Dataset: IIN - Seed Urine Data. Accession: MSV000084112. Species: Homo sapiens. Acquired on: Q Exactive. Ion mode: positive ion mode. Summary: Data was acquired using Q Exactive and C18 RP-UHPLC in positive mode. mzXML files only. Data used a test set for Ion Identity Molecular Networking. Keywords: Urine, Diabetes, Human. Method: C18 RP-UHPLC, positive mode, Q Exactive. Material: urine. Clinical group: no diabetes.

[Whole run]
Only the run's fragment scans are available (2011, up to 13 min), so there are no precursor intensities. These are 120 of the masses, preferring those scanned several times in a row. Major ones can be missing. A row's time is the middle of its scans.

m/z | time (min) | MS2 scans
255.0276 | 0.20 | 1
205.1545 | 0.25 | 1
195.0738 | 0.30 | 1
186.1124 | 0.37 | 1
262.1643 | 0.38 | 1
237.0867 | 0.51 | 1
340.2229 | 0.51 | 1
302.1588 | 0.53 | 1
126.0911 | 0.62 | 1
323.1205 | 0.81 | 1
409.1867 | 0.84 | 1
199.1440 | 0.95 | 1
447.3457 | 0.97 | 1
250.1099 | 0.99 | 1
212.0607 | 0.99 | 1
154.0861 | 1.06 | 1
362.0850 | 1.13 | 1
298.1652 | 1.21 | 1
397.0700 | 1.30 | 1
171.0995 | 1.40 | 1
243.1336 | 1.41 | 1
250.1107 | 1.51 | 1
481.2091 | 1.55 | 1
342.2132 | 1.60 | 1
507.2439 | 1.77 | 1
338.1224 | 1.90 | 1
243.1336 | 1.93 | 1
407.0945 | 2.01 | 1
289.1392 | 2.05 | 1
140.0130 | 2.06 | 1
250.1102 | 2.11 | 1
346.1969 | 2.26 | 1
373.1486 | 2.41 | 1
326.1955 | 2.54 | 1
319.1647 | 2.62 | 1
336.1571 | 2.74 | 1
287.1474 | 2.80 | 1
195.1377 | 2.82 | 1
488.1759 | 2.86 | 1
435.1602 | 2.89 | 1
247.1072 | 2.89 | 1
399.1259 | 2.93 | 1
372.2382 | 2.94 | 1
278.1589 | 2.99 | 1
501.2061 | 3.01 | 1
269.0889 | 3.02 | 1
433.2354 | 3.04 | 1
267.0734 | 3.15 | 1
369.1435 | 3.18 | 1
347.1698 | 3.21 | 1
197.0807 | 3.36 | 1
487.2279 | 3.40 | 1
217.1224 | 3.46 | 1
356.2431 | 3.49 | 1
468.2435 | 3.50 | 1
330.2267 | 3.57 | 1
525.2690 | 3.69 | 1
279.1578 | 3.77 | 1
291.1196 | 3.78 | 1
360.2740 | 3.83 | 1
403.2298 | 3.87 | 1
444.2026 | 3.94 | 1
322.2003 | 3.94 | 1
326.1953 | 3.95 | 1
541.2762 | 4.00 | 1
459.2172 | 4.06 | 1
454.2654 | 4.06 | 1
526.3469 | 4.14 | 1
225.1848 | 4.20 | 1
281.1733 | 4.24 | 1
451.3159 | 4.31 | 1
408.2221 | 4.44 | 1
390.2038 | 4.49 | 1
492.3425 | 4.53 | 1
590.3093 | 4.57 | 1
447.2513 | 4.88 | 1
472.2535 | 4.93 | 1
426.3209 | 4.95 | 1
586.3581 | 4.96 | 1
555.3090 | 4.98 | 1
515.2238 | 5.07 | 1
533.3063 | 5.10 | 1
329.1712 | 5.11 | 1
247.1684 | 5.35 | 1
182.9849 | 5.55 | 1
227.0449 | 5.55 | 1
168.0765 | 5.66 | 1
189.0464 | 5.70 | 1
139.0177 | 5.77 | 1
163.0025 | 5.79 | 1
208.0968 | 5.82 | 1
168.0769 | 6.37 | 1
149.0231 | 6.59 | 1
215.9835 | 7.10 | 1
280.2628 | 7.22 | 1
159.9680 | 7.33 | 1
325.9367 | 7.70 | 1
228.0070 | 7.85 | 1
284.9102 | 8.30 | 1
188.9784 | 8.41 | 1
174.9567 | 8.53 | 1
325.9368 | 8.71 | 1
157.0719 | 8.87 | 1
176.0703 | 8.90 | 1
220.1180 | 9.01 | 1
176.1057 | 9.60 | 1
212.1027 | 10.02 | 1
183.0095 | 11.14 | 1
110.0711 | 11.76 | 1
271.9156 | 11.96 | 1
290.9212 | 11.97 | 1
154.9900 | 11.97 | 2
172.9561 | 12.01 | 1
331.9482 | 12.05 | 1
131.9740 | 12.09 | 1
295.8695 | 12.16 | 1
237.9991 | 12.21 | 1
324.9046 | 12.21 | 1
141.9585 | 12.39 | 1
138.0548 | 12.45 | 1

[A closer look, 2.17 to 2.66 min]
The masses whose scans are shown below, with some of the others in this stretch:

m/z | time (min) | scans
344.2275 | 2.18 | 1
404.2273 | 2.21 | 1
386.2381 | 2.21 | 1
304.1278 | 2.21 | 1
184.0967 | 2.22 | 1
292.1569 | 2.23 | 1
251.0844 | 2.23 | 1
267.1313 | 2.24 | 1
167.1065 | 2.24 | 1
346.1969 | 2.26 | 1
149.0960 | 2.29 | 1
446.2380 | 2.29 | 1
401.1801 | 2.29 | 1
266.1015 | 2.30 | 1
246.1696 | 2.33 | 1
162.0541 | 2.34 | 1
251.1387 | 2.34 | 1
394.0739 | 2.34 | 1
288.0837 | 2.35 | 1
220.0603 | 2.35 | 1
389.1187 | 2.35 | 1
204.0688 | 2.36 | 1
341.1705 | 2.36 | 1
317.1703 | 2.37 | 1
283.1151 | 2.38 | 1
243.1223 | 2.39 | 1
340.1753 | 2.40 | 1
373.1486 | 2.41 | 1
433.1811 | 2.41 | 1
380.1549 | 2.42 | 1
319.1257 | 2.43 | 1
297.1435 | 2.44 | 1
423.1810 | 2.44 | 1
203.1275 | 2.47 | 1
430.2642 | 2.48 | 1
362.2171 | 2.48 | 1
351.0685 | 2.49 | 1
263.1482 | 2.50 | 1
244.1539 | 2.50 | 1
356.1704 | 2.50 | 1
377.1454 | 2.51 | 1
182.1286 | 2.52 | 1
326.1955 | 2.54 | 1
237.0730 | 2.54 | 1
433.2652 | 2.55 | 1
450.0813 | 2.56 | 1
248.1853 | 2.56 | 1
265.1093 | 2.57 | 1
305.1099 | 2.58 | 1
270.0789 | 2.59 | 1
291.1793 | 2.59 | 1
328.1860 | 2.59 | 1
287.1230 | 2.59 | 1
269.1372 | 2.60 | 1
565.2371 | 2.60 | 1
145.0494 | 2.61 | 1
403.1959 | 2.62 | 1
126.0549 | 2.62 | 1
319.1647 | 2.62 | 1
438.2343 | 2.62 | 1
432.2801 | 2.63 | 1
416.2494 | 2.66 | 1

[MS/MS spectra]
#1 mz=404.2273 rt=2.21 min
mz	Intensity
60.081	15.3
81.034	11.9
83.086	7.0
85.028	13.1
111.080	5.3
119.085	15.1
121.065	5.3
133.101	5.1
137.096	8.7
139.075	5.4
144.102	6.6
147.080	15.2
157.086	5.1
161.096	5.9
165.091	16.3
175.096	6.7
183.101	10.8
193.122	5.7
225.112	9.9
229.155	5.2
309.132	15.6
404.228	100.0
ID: C19H34NO8+; most likely C19H33NO8 as [M+H]+. No structure assigned. Estimated probability 0.93.
Peak formulas, by exact mass:
  60.081 C3H10N+
  81.034 C5H5O+
  83.086 C6H11+
  85.028 C4H5O2+
  111.080 C7H11O+
  119.085 C9H11+
  121.065 C8H9O+
  133.101 C10H13+
  137.096 C9H13O+
  139.075 C8H11O2+
  144.102 C7H14NO2+
  147.080 C10H11O+
  157.086 C8H13O3+
  161.096 C11H13O+
  165.091 C10H13O2+
  175.096 C8H15O4+
  183.101 C10H15O3+
  193.122 C12H17O2+
  225.112 C12H17O4+
  309.132 C16H21O6+
  404.228 C19H34NO8+ (precursor)

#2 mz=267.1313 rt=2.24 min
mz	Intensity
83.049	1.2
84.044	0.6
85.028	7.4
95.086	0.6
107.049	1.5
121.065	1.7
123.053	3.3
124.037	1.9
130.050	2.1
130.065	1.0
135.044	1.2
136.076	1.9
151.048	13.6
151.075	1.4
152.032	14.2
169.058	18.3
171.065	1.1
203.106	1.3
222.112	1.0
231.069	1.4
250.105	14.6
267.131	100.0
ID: Ion formula C11H20N2NaO4+; adduct and structure open. Estimated probability 1.00. Class: Carboxylic acids and derivatives.
Peak formulas, by exact mass:
  83.049 C5H7O+
  85.028 C4H5O2+
  107.049 C7H7O+
  121.065 C8H9O+
  123.053 C4H8N2NaO+
  124.037 C4H7NNaO2+
  130.050 C5H8NO3+
  130.065 C9H8N+
  135.044 C8H7O2+
  136.076 C8H10NO+
  151.048 C5H8N2NaO2+
  151.075 C9H11O2+
  152.032 C5H7NNaO3+
  169.058 C5H10N2NaO3+ loss of C6H10O
  250.105 C11H17NNaO4+ loss of NH3
  267.131 C11H20N2NaO4+ (precursor)

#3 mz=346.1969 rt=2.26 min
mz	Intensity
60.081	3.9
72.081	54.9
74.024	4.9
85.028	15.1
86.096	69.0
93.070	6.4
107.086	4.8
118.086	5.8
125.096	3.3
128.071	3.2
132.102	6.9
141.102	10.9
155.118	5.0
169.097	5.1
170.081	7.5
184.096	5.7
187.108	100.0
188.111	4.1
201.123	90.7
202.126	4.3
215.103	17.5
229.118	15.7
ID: C15H28N3O6+; most likely C15H27N3O6 as [M+H]+. No structure assigned. Estimated probability 0.95. Class: Polypeptides.
Structure candidates for C15H27N3O6 [M+H]+, most likely first:
  Val-Asp-Ile, CCC(C)C(NC(=O)C(CC(=O)O)NC(=O)C(N)C(C)C)C(=O)O: 9%
  Val-Asp-Leu, CC(C)CC(NC(=O)C(CC(=O)O)NC(=O)C(N)C(C)C)C(=O)O: 7%
  not listed: 84%
Peak formulas, by exact mass:
  72.081 C4H10N+
  74.024 C2H4NO2+
  85.028 C4H5O2+
  86.096 C5H12N+
  93.070 C7H9+
  107.086 C8H11+
  118.086 C5H12NO2+
  132.102 C6H14NO2+
  141.102 C7H13N2O+
  155.118 C8H15N2O+
  169.097 C8H13N2O2+
  170.081 C8H12NO3+
  184.096 C9H14NO3+
  187.108 C8H15N2O3+
  201.123 C9H17N2O3+
  215.103 C9H15N2O4+
  229.118 C10H17N2O4+

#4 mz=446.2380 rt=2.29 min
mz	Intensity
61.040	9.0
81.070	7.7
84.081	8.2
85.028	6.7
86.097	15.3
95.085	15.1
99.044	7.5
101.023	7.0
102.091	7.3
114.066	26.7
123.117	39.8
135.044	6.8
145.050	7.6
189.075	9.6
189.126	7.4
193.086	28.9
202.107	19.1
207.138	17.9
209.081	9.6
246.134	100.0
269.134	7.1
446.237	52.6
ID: Fragments with one fitting formula: 123.117 C9H15+, 114.066 C4H8N3O+, 102.091 C5H12NO+, 101.023 C4H5O3+, 99.044 C5H7O2+, 95.085 C7H11+, 86.097 C5H12N+, 85.028 C4H5O2+, 84.081 C5H10N+, 81.070 C6H9+. Often a marker: 86.097 (leucine or isoleucine immonium); isomers are possible. Formula: undetermined. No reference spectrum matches.

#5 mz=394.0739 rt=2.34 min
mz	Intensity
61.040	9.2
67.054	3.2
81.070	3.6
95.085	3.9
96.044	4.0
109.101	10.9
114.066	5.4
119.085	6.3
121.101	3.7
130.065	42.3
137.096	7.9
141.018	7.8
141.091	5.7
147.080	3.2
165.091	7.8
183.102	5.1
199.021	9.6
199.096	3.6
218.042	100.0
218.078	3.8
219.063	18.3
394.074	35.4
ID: Ion formula probably C15H17NNaO10+. Estimated probability 0.59.
Peak formulas, by exact mass:
  96.044 C5H6NO+
  109.101 C8H13+
  119.085 C9H11+
  130.065 C9H8N+
  137.096 C9H13O+
  141.018 C6H5O4+
  141.091 C8H13O2+
  165.091 C10H13O2+
  183.102 C10H15O3+
  199.021 C6H8NaO6+
  218.042 C9H9NNaO4+
  219.063 C10H12NaO4+
  394.074 C15H17NNaO10+ (precursor)

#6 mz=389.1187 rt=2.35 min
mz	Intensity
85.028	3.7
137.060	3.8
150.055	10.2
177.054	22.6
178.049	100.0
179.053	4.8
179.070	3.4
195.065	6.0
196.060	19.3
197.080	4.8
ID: C15H21N2O10+; most likely C15H17NO10 as [M+NH4]+. No structure assigned. Estimated probability 0.97. Class: Organooxygen compounds.
Structure candidates for C15H17NO10 [M+NH4]+, most likely first:
  COc1ccc2c(c1)OC(OC1OC(C(=O)O)C(O)C(O)C1O)C(=O)N2: 50%
  Cc1ccc2c(c1)OC(OC1OC(C(=O)O)C(O)C(O)C1O)C(=O)N2O (in silico): 3%
  not listed: 47%
Peak formulas, by exact mass:
  150.055 C8H8NO2+
  177.054 C10H9O3+
  178.049 C9H8NO3+
  195.065 C10H11O4+
  196.060 C9H10NO4+
  197.080 C10H13O4+

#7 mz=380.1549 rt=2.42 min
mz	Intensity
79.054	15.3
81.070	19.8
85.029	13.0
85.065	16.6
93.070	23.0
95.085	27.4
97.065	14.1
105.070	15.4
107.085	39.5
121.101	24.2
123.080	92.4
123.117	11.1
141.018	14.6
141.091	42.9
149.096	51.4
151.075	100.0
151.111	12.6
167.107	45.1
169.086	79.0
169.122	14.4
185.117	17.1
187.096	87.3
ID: C15H26NO10+; most likely C15H22O10 as [M+NH4]+. No structure assigned. Estimated probability 0.88.
Peak formulas, by exact mass:
  79.054 C6H7+
  81.070 C6H9+
  85.029 C4H5O2+
  85.065 C5H9O+
  93.070 C7H9+
  95.085 C7H11+
  97.065 C6H9O+
  105.070 C8H9+
  107.085 C8H11+
  121.101 C9H13+
  123.080 C8H11O+
  123.117 C9H15+
  141.018 C6H5O4+
  141.091 C8H13O2+
  149.096 C10H13O+
  151.075 C9H11O2+
  151.111 C10H15O+
  167.107 C10H15O2+
  169.086 C9H13O3+
  169.122 C10H17O2+
  185.117 C10H17O3+
  187.096 C9H15O4+

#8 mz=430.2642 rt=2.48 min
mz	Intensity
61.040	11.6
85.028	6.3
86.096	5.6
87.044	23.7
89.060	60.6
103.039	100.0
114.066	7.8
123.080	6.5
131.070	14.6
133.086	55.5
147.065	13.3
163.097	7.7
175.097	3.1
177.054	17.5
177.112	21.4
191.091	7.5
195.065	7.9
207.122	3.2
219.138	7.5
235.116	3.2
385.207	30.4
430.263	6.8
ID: C18H40NO10+; most likely C18H36O10 as [M+NH4]+. No structure assigned. Estimated probability 0.92.
Structure candidates for C18H36O10 [M+NH4]+, most likely first:
  CCOC(=O)COCCOCCOCCOCCOCCOCCOCCO: 35%
  COC(=O)CCOCCOCCOCCOCCOCCOCCOCCO: 13%
  not listed: 52%
Peak formulas, by exact mass:
  85.028 C4H5O2+
  87.044 C4H7O2+
  89.060 C4H9O2+
  103.039 C4H7O3+
  123.080 C8H11O+
  131.070 C6H11O3+
  133.086 C6H13O3+
  147.065 C6H11O4+
  163.097 C7H15O4+
  177.054 C10H9O3+
  177.112 C8H17O4+
  191.091 C8H15O5+
  195.065 C10H11O4+
  219.138 C14H19O2+
  385.207 C16H33O10+ loss of C2H7N
  430.263 C18H40NO10+ (precursor)

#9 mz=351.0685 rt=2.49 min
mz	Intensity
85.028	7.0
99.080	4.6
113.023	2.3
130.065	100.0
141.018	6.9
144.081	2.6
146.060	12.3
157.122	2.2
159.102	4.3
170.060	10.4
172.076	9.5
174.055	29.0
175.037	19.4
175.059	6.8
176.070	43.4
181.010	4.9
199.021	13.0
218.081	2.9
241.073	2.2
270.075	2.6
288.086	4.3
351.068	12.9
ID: Neutral losses: C6H8O6 to 175.037. Fragments with one fitting formula: 130.065 C9H8N+, 85.028 C4H5O2+. Often a marker: 130.065 (indole methylene); isomers are possible. Formula: undetermined. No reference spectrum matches.

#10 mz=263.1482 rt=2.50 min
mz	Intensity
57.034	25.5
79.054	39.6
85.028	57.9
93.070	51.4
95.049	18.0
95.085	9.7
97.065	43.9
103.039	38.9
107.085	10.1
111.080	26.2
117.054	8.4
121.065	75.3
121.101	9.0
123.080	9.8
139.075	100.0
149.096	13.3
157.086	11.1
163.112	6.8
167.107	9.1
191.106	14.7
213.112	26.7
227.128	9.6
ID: C12H23O6+; most likely C12H22O6 as [M+H]+. No structure assigned. Estimated probability 0.96.
Peak formulas, by exact mass:
  57.034 C3H5O+
  79.054 C6H7+
  85.028 C4H5O2+
  93.070 C7H9+
  95.049 C6H7O+
  95.085 C7H11+
  97.065 C6H9O+
  103.039 C4H7O3+
  107.085 C8H11+
  111.080 C7H11O+
  117.054 C5H9O3+
  121.065 C8H9O+
  121.101 C9H13+
  123.080 C8H11O+
  139.075 C8H11O2+
  149.096 C10H13O+
  157.086 C8H13O3+
  163.112 C11H15O+
  167.107 C10H15O2+
  191.106 C12H15O2+
  213.112 C11H17O4+
  227.128 C12H19O4+ loss of 2 H2O

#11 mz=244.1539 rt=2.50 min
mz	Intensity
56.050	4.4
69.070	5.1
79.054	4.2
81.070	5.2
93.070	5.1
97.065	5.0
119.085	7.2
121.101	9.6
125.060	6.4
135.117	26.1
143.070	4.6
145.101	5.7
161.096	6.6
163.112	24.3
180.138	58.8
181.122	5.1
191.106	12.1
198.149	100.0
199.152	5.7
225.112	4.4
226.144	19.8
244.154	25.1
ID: Ion formula C12H22NO4+; adduct and structure open. Estimated probability 1.00.
Peak formulas, by exact mass:
  56.050 C3H6N+
  69.070 C5H9+
  79.054 C6H7+
  81.070 C6H9+
  93.070 C7H9+
  97.065 C6H9O+
  119.085 C9H11+
  121.101 C9H13+
  125.060 C7H9O2+
  135.117 C10H15+
  143.070 C7H11O3+
  145.101 C11H13+
  161.096 C11H13O+
  163.112 C11H15O+
  180.138 C11H18NO+ loss of CH2O2 + H2O
  181.122 C11H17O2+ loss of CH5NO2
  191.106 C12H15O2+ loss of 2 H2O + NH3
  198.149 C11H20NO2+ loss of CH2O2
  226.144 C12H20NO3+ loss of H2O
  244.154 C12H22NO4+ (precursor)

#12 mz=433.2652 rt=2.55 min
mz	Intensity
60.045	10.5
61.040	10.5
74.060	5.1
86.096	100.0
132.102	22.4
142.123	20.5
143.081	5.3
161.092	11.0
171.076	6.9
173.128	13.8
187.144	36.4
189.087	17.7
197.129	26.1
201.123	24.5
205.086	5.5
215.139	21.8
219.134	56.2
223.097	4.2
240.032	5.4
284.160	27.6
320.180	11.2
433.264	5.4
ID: C19H37N4O7+; most likely C19H36N4O7 as [M+H]+. No structure assigned. Estimated probability 0.99. Class: Polypeptides.
Peak formulas, by exact mass:
  60.045 C2H6NO+
  74.060 C3H8NO+
  86.096 C5H12N+
  132.102 C6H14NO2+
  142.123 C8H16NO+
  143.081 C6H11N2O2+
  161.092 C6H13N2O3+
  171.076 C7H11N2O3+
  173.128 C8H17N2O2+
  187.144 C9H19N2O2+
  189.087 C7H13N2O4+
  197.129 C10H17N2O2+
  201.123 C9H17N2O3+
  205.086 C12H13O3+
  215.139 C10H19N2O3+
  219.134 C9H19N2O4+
  284.160 C13H22N3O4+
  320.180 C13H26N3O6+
  433.264 C19H37N4O7+ (precursor)

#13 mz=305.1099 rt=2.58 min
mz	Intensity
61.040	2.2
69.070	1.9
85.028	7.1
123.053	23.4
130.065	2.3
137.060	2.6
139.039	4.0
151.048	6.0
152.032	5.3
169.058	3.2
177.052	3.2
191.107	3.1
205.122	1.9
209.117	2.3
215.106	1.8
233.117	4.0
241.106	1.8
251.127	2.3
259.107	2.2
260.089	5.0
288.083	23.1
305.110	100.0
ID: C13H18N2NaO5+; most likely C13H18N2O5 as [M+Na]+. No structure assigned. Estimated probability 0.75. Class: Carboxylic acids and derivatives.
Peak formulas, by exact mass:
  69.070 C5H9+
  85.028 C4H5O2+
  123.053 C4H8N2NaO+
  130.065 C9H8N+
  137.060 C8H9O2+
  139.039 C7H7O3+
  151.048 C5H8N2NaO2+
  152.032 C5H7NNaO3+
  169.058 C5H10N2NaO3+
  177.052 C8H10NaO3+
  191.107 C12H15O2+
  209.117 C12H17O3+ loss of CHN2NaO2
  241.106 C12H17O5+ loss of CHN2Na
  260.089 C12H15NNaO4+ loss of CH3NO
  288.083 C13H15NNaO5+ loss of NH3
  305.110 C13H18N2NaO5+ (precursor)

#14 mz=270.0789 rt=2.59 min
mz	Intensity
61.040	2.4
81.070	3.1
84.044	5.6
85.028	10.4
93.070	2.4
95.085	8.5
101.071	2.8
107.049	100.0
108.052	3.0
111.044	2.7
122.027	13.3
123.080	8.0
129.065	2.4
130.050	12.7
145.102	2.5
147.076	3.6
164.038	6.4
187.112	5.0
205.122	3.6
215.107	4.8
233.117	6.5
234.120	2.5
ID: C12H16NO4S+; most likely C12H15NO4S as [M+H]+. No structure assigned. Estimated probability 0.97. Class: Carboxylic acids and derivatives.
Peak formulas, by exact mass:
  84.044 C4H6NO+
  85.028 C4H5O2+
  95.085 C7H11+
  107.049 C7H7O+
  122.027 C3H8NO2S+
  123.080 C8H11O+
  130.050 C5H8NO3+
  164.038 C5H10NO3S+

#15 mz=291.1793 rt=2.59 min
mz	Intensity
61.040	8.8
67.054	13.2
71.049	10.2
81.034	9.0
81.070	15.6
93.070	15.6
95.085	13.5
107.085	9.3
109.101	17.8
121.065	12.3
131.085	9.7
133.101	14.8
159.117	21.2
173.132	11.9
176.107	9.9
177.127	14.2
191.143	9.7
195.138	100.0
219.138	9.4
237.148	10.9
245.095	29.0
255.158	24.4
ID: C14H27O6+; most likely C14H26O6 as [M+H]+. No structure assigned. Estimated probability 0.91.
Peak formulas, by exact mass:
  67.054 C5H7+
  71.049 C4H7O+
  81.034 C5H5O+
  81.070 C6H9+
  93.070 C7H9+
  95.085 C7H11+
  107.085 C8H11+
  109.101 C8H13+
  121.065 C8H9O+
  131.085 C10H11+
  133.101 C10H13+
  159.117 C12H15+
  173.132 C13H17+
  177.127 C12H17O+
  191.143 C13H19O+
  195.138 C12H19O2+
  219.138 C14H19O2+
  237.148 C14H21O3+ loss of 3 H2O
  255.158 C14H23O4+ loss of 2 H2O

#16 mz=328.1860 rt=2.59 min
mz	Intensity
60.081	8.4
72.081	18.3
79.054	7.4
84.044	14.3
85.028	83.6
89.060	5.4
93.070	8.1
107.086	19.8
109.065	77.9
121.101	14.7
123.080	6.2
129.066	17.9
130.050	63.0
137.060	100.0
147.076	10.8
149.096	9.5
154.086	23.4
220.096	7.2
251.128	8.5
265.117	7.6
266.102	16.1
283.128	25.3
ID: Neutral losses: C2H7N to 283.128. Candidate ion formulas, none certain: C15H26N3O5+ 0.63. The first would be C15H25N3O5 as [M+H]+. Assuming C15H26N3O5+: assigned ions: 283.128 C13H19N2O5+, 265.117 C13H17N2O4+, 251.128 C14H19O4+, 220.096 C12H14NO3+, 154.086 C8H12NO2+, 149.096 C10H13O+, 147.076 C5H11N2O3+, 137.060 C8H9O2+, 130.050 C5H8NO3+, 129.066 C5H9N2O2+, 123.080 C8H11O+, 121.101 C9H13+, 109.065 C7H9O+, 107.086 C8H11+, 93.070 C7H9+, 89.060 C4H9O2+, 85.028 C4H5O2+, 84.044 C4H6NO+, 79.054 C6H7+, 72.081 C4H10N+, 60.081 C3H10N+. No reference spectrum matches.

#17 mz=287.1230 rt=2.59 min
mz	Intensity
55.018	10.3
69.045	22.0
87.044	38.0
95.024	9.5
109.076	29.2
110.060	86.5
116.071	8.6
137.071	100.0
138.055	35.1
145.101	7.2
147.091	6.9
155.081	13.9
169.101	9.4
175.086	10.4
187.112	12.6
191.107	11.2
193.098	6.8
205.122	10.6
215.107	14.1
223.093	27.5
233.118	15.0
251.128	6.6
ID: Neutral losses: C5H8O4 to 155.081. Fragments with one fitting formula: 169.101 C13H13+, 155.081 C7H11N2O2+, 147.091 C9H11N2+, 145.101 C11H13+, 138.055 C7H8NO2+, 137.071 C7H9N2O+, 116.071 C5H10NO2+, 110.060 C6H8NO+, 109.076 C6H9N2+, 95.024 C4H3N2O+, 87.044 C4H7O2+, 69.045 C3H5N2+, 55.018 C3H3O+. Candidate ion formulas, none certain: C12H19N2O6+ 0.24. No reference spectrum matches.

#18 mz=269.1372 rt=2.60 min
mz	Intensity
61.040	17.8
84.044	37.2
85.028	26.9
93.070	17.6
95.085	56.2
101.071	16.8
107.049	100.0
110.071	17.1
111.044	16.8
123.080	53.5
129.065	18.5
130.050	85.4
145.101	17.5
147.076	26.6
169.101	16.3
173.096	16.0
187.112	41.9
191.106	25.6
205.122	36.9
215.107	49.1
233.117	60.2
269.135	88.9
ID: Neutral losses: 2 H2O to 233.117, 3 H2O to 215.107, CH2O2 + H2O to 205.122, C6H10O4 to 123.080. Fragments with one fitting formula: 169.101 C13H13+, 147.076 C5H11N2O3+, 145.101 C11H13+, 123.080 C8H11O+, 111.044 C6H7O2+, 110.071 C5H8N3+, 107.049 C7H7O+, 101.071 C4H9N2O+, 95.085 C7H11+, 93.070 C7H9+, 85.028 C4H5O2+, 84.044 C4H6NO+. Often a marker: 110.071 (histidine immonium), 84.044 (glutamate or glutamine fragment); isomers are possible. Formula: undetermined. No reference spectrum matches.

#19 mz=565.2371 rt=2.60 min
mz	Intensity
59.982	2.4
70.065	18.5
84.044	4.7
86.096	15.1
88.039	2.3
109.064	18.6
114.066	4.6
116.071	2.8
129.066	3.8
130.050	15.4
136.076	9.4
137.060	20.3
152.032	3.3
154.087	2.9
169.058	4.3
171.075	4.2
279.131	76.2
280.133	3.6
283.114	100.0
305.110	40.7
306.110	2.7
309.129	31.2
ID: Fragments with one fitting formula: 136.076 C8H10NO+, 130.050 C5H8NO3+, 86.096 C5H12N+, 70.065 C4H8N+. Often a marker: 86.096 (leucine or isoleucine immonium), 70.065 (proline immonium); isomers are possible. Formula: undetermined. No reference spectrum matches.

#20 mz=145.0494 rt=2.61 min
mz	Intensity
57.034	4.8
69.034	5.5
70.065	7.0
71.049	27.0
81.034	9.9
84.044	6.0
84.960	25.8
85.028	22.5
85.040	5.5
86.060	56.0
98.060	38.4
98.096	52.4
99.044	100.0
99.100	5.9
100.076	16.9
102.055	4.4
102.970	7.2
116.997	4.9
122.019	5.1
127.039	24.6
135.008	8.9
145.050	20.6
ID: Ion formula C6H9O4+; adduct and structure open. May be an in-source fragment.

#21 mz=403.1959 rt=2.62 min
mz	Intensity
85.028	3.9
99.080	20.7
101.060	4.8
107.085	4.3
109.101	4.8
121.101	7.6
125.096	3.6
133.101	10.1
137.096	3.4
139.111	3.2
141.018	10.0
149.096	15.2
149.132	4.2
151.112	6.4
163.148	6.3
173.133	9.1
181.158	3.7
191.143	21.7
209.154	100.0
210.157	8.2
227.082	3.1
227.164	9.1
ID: C19H31O9+; most likely C19H30O9 as [M+H]+. No structure assigned. Estimated probability 0.88.
Peak formulas, by exact mass:
  99.080 C6H11O+
  101.060 C5H9O2+
  107.085 C8H11+
  109.101 C8H13+
  121.101 C9H13+
  133.101 C10H13+
  141.018 C6H5O4+
  149.096 C10H13O+
  149.132 C11H17+
  151.112 C10H15O+
  163.148 C12H19+
  173.133 C13H17+
  191.143 C13H19O+
  209.154 C13H21O2+
  227.164 C13H23O3+

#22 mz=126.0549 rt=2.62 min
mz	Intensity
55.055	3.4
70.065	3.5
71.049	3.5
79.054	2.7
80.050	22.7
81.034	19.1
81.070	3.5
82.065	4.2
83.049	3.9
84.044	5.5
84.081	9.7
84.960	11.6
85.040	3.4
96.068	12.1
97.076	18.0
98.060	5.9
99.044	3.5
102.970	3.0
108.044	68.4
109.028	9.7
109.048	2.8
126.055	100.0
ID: C6H8NO2+; most likely C6H7NO2 as [M+H]+. No structure assigned. Estimated probability 0.87.
Peak formulas, by exact mass:
  55.055 C4H7+ loss of C2HNO2
  70.065 C4H8N+ loss of C2O2
  71.049 C4H7O+ loss of C2HNO
  80.050 C5H6N+ loss of CH2O2
  81.034 C5H5O+ loss of CH3NO
  82.065 C5H8N+ loss of CO2
  83.049 C5H7O+ loss of HNCO
  84.044 C4H6NO+ loss of C2H2O
  98.060 C5H8NO+ loss of CO
  99.044 C5H7O2+ loss of HCN
  108.044 C6H6NO+ loss of H2O
  109.028 C6H5O2+ loss of NH3
  126.055 C6H8NO2+ (precursor)

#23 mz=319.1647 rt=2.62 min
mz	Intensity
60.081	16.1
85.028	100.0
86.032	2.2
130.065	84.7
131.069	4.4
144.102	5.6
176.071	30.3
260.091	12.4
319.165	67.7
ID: Likely C[N+](C)(C)CC(CC(=O)[O-])OC(=O)Cc1c[nH]c2ccccc12 (C17H22N2O4, [M+H]+). Estimated probability 0.72.
Structure candidates for C17H22N2O4 [M+H]+, most likely first:
  C[N+](C)(C)CC(CC(=O)[O-])OC(=O)Cc1c[nH]c2ccccc12: 72%
  not listed: 28%
Peak formulas, by exact mass:
  60.081 C3H10N+ protonated trimethylamine
  85.028 C4H5O2+ acylcarnitine marker
  130.065 C9H8N+ indolylmethyl (quinolinium)
  144.102 C7H14NO2+
  176.071 C10H10NO2+
  260.091 C14H14NO4+ loss of C3H9N
  319.165 C17H23N2O4+ (precursor)

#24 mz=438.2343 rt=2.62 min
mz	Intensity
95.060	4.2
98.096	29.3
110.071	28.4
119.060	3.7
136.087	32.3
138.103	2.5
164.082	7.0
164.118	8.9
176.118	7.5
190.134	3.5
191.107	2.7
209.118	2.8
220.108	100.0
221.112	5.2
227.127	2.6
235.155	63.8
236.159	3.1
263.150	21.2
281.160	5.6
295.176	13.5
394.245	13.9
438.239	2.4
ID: Ion formula probably C20H32N5O6+. Another ion of the same compound would help confirm this. Estimated probability 0.51.
Peak formulas, by exact mass:
  95.060 C5H7N2+
  98.096 C6H12N+
  110.071 C5H8N3+
  136.087 C7H10N3+
  164.082 C8H10N3O+
  164.118 C9H14N3+
  176.118 C10H14N3+
  220.108 C11H14N3O2+
  235.155 C12H19N4O+
  281.160 C13H21N4O3+
  295.176 C14H23N4O3+
  394.245 C19H32N5O4+ loss of CO2
  438.239 C20H32N5O6+ (precursor)

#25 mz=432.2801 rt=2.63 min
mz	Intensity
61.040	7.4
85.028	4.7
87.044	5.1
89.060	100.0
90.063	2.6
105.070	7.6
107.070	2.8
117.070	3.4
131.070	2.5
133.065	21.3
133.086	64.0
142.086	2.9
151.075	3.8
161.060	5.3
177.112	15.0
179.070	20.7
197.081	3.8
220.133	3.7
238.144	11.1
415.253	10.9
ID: Likely Nonaethylene glycol, OCCOCCOCCOCCOCCOCCOCCOCCOCCO (C18H38O10, [M+NH4]+). Estimated probability 0.75. Class: Organooxygen compounds.
Structure candidates for C18H38O10 [M+NH4]+, most likely first:
  Nonaethylene glycol, OCCOCCOCCOCCOCCOCCOCCOCCOCCO: 75%
  not listed: 25%
Peak formulas, by exact mass:
  85.028 C4H5O2+
  87.044 C4H7O2+
  89.060 C4H9O2+
  105.070 C8H9+
  133.065 C9H9O+
  133.086 C6H13O3+
  161.060 C10H9O2+
  177.112 C8H17O4+
  179.070 C10H11O3+
  415.253 C18H39O10+ loss of NH3

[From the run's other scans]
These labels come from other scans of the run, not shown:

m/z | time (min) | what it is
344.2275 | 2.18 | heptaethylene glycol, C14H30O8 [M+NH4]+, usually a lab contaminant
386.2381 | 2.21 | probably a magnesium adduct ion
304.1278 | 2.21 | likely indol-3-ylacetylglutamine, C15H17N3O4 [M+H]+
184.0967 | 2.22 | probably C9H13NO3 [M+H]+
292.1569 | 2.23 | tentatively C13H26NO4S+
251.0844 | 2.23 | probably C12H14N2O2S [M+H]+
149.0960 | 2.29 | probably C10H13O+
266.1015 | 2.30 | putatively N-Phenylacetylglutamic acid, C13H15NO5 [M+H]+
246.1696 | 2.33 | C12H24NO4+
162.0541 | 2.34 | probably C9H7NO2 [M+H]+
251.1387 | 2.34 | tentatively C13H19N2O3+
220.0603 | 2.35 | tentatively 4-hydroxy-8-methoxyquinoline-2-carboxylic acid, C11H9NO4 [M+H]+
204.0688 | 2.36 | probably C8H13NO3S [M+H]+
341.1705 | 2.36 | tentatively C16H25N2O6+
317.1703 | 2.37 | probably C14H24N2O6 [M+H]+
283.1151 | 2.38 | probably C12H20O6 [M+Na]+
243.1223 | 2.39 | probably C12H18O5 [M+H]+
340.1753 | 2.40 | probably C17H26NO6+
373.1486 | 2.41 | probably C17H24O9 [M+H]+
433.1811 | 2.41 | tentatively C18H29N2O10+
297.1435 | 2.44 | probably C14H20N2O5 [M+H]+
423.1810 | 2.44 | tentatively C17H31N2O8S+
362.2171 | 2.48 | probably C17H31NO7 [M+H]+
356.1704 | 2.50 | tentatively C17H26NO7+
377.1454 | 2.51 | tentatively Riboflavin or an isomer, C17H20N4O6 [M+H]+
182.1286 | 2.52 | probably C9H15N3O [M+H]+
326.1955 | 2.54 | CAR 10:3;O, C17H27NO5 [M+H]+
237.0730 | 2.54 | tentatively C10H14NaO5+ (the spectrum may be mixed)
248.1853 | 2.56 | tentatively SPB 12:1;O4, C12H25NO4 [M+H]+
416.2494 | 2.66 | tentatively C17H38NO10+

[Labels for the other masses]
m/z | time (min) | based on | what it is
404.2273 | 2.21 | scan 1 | probably C19H33NO8 [M+H]+
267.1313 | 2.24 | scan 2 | C11H20N2NaO4+
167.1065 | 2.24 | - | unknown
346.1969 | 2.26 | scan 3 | probably C15H27N3O6 [M+H]+
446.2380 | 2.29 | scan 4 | unknown
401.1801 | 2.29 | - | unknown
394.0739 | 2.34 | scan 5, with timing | probably [M+Na]+ of the molecule that gives 389.1187 (C15H17NO10)
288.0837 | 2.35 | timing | probably [M+Na]+ of the molecule that gives 266.1015 (putatively N-Phenylacetylglutamic acid)
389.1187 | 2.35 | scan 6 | probably C15H17NO10 [M+NH4]+
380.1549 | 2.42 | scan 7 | probably C15H22O10 [M+NH4]+
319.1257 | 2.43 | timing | probably [M+Na]+ of the molecule that gives 297.1435 (C14H20N2O5)
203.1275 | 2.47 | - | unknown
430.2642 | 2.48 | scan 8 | probably C18H36O10 [M+NH4]+
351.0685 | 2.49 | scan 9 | unknown
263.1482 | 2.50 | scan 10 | probably C12H22O6 [M+H]+
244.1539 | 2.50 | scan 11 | C12H22NO4+
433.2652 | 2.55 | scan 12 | probably C19H36N4O7 [M+H]+
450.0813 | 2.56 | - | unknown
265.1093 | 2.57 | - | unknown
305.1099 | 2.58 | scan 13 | probably C13H18N2O5 [M+Na]+
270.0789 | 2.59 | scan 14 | probably C12H15NO4S [M+H]+
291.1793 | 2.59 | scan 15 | probably C14H26O6 [M+H]+
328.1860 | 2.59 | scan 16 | unknown
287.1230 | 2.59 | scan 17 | unknown
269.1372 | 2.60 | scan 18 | unknown
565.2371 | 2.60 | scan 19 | unknown
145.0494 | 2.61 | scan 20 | probably C6H9O4+
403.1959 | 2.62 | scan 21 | probably C19H30O9 [M+H]+
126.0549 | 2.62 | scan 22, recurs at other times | probably C6H7NO2 [M+H]+ (perhaps background, or a peak's tail)
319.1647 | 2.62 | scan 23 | likely C[N+](C)(C)CC(CC(=O)[O-])OC(=O)Cc1c[nH]c2ccccc12, C17H22N2O4 [M+H]+
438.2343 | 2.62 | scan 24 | tentatively C20H32N5O6+
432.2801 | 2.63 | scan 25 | likely Nonaethylene glycol, C18H38O10 [M+NH4]+, usually a lab contaminant

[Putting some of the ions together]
- At 2.30 min, 2 masses probably come from one molecule, putatively N-Phenylacetylglutamic acid (C13H15NO5): 266.1015 [M+H]+ and 288.0837 [M+Na]+.
- At 2.35 min, 2 masses probably come from one molecule, C15H17NO10: 389.1187 [M+NH4]+ and 394.0739 [M+Na]+.
- At 2.44 min, 2 masses probably come from one molecule, C14H20N2O5: 297.1435 [M+H]+ and 319.1257 [M+Na]+.